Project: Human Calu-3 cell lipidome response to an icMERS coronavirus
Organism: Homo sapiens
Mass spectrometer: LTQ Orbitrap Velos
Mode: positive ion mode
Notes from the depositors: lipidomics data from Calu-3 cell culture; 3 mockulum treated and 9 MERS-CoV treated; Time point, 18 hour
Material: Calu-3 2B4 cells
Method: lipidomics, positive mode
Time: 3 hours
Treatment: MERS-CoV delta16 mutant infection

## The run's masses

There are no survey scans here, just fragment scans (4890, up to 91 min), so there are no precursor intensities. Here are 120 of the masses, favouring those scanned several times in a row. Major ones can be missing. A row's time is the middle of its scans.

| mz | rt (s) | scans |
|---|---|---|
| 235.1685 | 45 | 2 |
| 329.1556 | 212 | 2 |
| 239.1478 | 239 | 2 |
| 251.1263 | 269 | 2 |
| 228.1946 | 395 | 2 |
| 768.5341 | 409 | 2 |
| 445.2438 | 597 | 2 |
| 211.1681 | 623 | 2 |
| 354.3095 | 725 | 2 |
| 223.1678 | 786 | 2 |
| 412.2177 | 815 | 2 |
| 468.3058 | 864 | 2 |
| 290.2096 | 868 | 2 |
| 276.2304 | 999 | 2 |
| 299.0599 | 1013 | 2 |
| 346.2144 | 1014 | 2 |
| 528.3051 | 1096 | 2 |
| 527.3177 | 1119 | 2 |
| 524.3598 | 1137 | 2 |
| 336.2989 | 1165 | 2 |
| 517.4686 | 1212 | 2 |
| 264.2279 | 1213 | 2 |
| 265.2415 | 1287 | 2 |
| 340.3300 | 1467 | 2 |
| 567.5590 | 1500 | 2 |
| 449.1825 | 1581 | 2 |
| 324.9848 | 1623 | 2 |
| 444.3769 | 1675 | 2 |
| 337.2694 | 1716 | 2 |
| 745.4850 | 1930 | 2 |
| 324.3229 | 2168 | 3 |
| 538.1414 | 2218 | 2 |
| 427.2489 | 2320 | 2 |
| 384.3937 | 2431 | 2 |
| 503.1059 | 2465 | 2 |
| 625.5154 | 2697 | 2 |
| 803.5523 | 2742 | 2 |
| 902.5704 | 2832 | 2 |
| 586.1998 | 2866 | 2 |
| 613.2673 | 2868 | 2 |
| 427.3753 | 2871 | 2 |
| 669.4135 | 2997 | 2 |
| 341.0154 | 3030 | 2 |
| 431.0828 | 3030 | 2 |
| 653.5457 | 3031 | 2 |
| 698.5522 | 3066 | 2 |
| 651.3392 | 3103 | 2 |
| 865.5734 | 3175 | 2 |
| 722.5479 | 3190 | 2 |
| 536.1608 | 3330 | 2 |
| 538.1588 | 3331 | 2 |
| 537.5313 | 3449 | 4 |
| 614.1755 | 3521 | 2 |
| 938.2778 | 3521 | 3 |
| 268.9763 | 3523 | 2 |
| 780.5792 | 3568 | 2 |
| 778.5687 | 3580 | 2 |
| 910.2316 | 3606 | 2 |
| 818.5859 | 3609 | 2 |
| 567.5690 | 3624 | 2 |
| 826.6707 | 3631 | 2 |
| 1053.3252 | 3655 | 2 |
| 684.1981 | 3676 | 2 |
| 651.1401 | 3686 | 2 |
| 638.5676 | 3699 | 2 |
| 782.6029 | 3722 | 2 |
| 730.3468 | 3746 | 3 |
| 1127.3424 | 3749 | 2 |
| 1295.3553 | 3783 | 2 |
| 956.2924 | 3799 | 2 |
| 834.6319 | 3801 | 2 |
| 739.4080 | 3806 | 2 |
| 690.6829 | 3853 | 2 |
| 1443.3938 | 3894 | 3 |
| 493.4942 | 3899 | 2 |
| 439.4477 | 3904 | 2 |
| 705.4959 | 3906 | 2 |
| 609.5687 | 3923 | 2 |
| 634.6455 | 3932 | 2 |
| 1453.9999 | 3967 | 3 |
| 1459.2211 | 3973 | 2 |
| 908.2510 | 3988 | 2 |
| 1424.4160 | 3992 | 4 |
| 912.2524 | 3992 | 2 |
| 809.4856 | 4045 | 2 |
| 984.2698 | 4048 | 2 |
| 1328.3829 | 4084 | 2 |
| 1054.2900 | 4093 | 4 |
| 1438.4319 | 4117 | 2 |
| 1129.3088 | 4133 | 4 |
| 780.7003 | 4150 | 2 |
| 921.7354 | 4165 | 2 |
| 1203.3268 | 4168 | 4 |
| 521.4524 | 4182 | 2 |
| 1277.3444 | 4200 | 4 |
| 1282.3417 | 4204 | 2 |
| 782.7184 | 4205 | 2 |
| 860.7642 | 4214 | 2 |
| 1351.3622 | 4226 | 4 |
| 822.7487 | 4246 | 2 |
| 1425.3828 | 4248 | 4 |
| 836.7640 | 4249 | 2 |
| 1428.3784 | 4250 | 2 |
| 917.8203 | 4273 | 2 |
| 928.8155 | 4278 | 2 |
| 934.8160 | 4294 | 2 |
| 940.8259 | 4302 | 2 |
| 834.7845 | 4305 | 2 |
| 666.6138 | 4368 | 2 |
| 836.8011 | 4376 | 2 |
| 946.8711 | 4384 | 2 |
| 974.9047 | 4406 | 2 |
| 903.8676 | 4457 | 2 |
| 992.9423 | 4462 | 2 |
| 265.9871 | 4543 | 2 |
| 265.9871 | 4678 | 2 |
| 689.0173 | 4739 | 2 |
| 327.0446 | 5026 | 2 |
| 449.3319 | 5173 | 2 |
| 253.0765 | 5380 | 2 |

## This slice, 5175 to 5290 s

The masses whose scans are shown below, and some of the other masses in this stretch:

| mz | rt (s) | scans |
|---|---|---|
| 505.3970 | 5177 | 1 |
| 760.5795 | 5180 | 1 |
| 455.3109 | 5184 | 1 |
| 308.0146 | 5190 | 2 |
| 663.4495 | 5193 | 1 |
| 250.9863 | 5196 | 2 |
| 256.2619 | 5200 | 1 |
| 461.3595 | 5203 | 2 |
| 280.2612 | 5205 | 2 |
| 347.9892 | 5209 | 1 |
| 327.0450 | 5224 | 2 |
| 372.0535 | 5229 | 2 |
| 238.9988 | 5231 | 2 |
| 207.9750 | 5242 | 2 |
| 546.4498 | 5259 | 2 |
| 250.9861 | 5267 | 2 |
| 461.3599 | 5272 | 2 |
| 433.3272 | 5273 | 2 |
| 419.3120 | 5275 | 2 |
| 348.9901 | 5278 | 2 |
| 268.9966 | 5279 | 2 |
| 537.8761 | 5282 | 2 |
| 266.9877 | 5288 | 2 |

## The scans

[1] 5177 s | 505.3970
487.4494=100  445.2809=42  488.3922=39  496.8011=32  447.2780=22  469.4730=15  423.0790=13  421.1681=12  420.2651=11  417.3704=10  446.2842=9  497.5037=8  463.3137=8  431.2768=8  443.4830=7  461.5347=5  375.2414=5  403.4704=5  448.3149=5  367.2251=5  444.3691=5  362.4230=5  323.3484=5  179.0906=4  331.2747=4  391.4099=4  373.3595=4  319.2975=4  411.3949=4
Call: Ion formula probably C30H53N2O4+. A better scan would help confirm this.

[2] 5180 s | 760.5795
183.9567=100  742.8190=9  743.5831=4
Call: Ion formula probably C42H83NO8P+. A better scan would help confirm this.

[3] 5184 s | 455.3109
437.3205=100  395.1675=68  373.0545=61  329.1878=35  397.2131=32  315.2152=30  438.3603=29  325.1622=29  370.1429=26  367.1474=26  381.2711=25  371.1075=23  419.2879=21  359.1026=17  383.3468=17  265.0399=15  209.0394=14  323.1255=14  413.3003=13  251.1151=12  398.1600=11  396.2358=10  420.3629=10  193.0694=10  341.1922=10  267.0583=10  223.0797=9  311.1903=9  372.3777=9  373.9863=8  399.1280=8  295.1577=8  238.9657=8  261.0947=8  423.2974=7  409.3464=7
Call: Ion formula probably C27H44NaO4+. This ion alone may not settle the call.

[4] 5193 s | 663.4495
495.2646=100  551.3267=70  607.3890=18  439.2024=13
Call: Tentatively Tris(2,4-di-tert-butylphenyl)phosphate, CC(C)(C)c1ccc(OP(=O)(Oc2ccc(C(C)(C)C)cc2C(C)(C)C)Oc2ccc(C(C)(C)C)cc2C(C)(C)C)c(C(C)(C)C)c1 (C42H63O4P, [M+H]+). (p = 0.54). Class: Organic phosphoric acids and derivatives.
Annotated peaks: 439.2024: C26H32O4P+ | 495.2646: C30H40O4P+ | 551.3267: C34H48O4P+ | 607.3890: C38H56O4P+ (C4H8 lost)
Structure candidates for C42H63O4P [M+H]+, most likely first: Tris(2,4-di-tert-butylphenyl)phosphate, CC(C)(C)c1ccc(OP(=O)(Oc2ccc(C(C)(C)C)cc2C(C)(C)C)Oc2ccc(C(C)(C)C)cc2C(C)(C)C)c(C(C)(C)C)c1 54% | tris(3,5-ditert-butylphenyl) phosphate, CC(C)(C)c1cc(OP(=O)(Oc2cc(C(C)(C)C)cc(C(C)(C)C)c2)Oc2cc(C(C)(C)C)cc(C(C)(C)C)c2)cc(C(C)(C)C)c1 4% | none of these 42%

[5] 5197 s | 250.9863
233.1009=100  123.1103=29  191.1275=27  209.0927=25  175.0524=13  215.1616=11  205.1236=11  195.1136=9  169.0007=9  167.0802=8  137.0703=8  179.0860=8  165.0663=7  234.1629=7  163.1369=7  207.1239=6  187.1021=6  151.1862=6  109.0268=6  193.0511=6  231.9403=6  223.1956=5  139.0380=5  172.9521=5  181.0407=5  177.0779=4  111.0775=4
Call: Likely inorganic or metal-containing ion. A better scan would help confirm this. (p = 0.78)

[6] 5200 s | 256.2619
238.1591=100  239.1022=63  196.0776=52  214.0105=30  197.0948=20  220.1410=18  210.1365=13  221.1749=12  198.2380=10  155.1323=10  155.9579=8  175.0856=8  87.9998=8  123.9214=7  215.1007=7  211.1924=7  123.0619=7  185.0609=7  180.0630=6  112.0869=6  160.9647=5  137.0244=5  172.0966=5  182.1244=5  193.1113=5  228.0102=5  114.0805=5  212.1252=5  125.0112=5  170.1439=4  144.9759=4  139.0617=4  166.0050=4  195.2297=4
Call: Ion formula probably C16H34NO+. Some main peaks are unassigned, so the spectrum may be mixed.

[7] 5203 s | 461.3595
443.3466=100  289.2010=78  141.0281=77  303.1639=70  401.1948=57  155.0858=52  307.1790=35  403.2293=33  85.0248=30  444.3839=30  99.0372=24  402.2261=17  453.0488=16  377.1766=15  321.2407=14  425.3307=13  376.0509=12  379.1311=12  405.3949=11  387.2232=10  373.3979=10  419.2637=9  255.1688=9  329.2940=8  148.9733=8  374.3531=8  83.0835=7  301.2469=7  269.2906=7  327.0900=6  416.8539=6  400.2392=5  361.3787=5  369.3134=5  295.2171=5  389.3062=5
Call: Ion formula probably C29H49O4+. Some main peaks are unassigned, so the spectrum may be mixed.

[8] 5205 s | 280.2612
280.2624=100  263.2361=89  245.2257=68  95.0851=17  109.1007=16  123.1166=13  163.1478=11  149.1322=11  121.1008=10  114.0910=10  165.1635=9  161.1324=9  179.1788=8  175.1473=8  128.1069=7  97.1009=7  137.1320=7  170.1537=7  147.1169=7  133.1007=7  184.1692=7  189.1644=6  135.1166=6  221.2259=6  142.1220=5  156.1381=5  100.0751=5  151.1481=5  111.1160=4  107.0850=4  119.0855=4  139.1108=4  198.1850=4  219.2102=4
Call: C18H34NO+; most likely C18H33NO as [M+H]+. No structure assigned. (p = 0.88). Class: Fatty Acyls.
Annotated peaks: 95.0851: C7H11+ | 97.1009: C7H13+ | 100.0751: C5H10NO+ | 107.0850: C8H11+ | 109.1007: C8H13+ | 111.1160: C8H15+ | 114.0910: C6H12NO+ | 119.0855: C9H11+ | 121.1008: C9H13+ | 123.1166: C9H15+ | 128.1069: C7H14NO+ | 133.1007: C10H13+ | 135.1166: C10H15+ | 137.1320: C10H17+ | 139.1108: C9H15O+ | 142.1220: C8H16NO+ | 147.1169: C11H15+ | 149.1322: C11H17+ | 151.1481: C11H19+ | 156.1381: C9H18NO+ | 163.1478: C12H19+ | 165.1635: C12H21+ | 170.1537: C10H20NO+ | 179.1788: C13H23+ | 184.1692: C11H22NO+ (C7H12 lost) | 198.1850: C12H24NO+ (C6H10 lost) | 219.2102: C16H27+ (C2H7NO lost) | 221.2259: C16H29+ (C2H5NO lost) | 245.2257: C18H29+ (H2O + NH3 lost) | 263.2361: C18H31O+ (NH3 lost) | 280.2624: precursor

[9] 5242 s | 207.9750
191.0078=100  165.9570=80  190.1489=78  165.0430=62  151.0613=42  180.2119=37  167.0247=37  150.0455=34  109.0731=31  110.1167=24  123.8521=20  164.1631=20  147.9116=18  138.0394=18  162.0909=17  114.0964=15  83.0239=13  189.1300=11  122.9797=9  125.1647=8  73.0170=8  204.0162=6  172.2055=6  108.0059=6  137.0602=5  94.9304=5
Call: No confident formula. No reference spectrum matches.

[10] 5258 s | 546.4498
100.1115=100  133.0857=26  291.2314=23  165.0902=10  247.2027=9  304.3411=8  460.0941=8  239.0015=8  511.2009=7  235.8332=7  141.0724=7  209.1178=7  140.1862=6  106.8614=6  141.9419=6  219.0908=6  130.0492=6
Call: Ion formula probably C34H60NO4+. A better scan would help confirm this. (p = 0.75).
Annotated peaks: 100.1115: C6H14N+ | 130.0492: C5H8NO3+ | 165.0902: C10H13O2+ | 291.2314: C19H31O2+

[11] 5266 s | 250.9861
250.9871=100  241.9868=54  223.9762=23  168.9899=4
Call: Likely inorganic or metal-containing ion. (p = 0.80)

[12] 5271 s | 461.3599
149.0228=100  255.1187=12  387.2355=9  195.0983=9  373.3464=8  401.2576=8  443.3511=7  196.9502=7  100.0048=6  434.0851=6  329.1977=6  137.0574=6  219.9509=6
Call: Ranked ion formulas (unconfirmed): C29H49O4+, score 0.65. If C29H49O4+: fragments: 443.3511 C29H47O3+, 373.3464 C26H45O+, 149.0228 C8H5O3+. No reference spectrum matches.

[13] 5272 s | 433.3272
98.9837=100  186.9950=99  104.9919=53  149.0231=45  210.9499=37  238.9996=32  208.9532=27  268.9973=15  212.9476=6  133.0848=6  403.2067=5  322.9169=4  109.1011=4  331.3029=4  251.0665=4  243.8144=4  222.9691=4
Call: Ion formula probably C27H45O4+. A better scan would help confirm this. Some main peaks are unassigned, so the spectrum may be mixed.

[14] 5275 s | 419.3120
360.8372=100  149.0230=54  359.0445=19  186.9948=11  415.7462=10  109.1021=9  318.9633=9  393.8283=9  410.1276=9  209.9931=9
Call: C26H43O4+; most likely C26H42O4 as [M+H]+. No structure assigned.

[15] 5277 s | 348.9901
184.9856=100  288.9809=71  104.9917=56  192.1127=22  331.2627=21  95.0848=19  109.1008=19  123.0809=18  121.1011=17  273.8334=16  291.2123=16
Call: By mass alone: 123.0809 C8H11O+, 121.1011 C9H13+, 109.1008 C8H13+, 95.0848 C7H11+. No confident formula. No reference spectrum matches.

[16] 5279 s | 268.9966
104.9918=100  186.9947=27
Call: Reads as salt cluster ion (C6H9O6Na4+). (p = 0.97)

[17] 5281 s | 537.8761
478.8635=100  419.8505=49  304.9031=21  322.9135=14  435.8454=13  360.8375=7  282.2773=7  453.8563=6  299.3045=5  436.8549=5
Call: Likely inorganic or metal-containing ion. (p = 0.80)

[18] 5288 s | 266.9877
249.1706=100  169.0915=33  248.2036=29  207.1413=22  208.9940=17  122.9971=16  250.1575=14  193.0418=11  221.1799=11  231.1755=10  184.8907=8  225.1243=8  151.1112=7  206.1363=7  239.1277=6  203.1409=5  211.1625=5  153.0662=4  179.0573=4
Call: Likely inorganic or metal-containing ion. A better scan would help confirm this. (p = 0.78)

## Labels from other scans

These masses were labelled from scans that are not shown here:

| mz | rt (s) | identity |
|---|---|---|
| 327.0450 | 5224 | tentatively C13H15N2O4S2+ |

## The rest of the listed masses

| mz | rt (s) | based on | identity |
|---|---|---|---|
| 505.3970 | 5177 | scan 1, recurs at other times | tentatively C30H53N2O4+ (perhaps background, or a peak's tail) |
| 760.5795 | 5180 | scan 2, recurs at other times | tentatively C42H83NO8P+ (perhaps background, or a peak's tail) |
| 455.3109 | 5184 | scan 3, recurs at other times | tentatively C27H44NaO4+ (perhaps background, or a peak's tail) |
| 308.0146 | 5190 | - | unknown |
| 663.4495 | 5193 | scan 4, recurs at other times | tentatively Tris(2,4-di-tert-butylphenyl)phosphate, C42H63O4P [M+H]+, usually a lab contaminant (perhaps background, or a peak's tail) |
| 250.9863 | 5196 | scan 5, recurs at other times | probably an inorganic or metal-containing ion (perhaps background, or a peak's tail) |
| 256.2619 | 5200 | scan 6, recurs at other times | tentatively C16H34NO+ (the spectrum may be mixed) (perhaps background, or a peak's tail) |
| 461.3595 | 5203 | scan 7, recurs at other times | tentatively C29H49O4+ (the spectrum may be mixed) (perhaps background, or a peak's tail) |
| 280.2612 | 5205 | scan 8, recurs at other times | probably C18H33NO [M+H]+ (perhaps background, or a peak's tail) |
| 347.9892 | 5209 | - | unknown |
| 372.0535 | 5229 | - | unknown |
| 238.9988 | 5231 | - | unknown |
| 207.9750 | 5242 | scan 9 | unknown |
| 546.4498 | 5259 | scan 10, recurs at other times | tentatively C34H60NO4+ (perhaps background, or a peak's tail) |
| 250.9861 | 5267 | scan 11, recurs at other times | probably an inorganic or metal-containing ion (perhaps background, or a peak's tail) |
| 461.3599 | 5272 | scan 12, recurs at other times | unknown (perhaps background, or a peak's tail) |
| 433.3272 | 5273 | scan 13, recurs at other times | tentatively C27H45O4+ (the spectrum may be mixed) (perhaps background, or a peak's tail) |
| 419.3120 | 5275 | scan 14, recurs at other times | probably C26H42O4 [M+H]+ (perhaps background, or a peak's tail) |
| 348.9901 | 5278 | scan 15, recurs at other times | unknown (perhaps background, or a peak's tail) |
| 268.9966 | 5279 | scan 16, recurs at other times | probably a salt cluster ion (perhaps background, or a peak's tail) |
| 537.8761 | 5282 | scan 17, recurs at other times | probably an inorganic or metal-containing ion (perhaps background, or a peak's tail) |
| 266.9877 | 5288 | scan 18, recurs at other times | probably an inorganic or metal-containing ion (perhaps background, or a peak's tail) |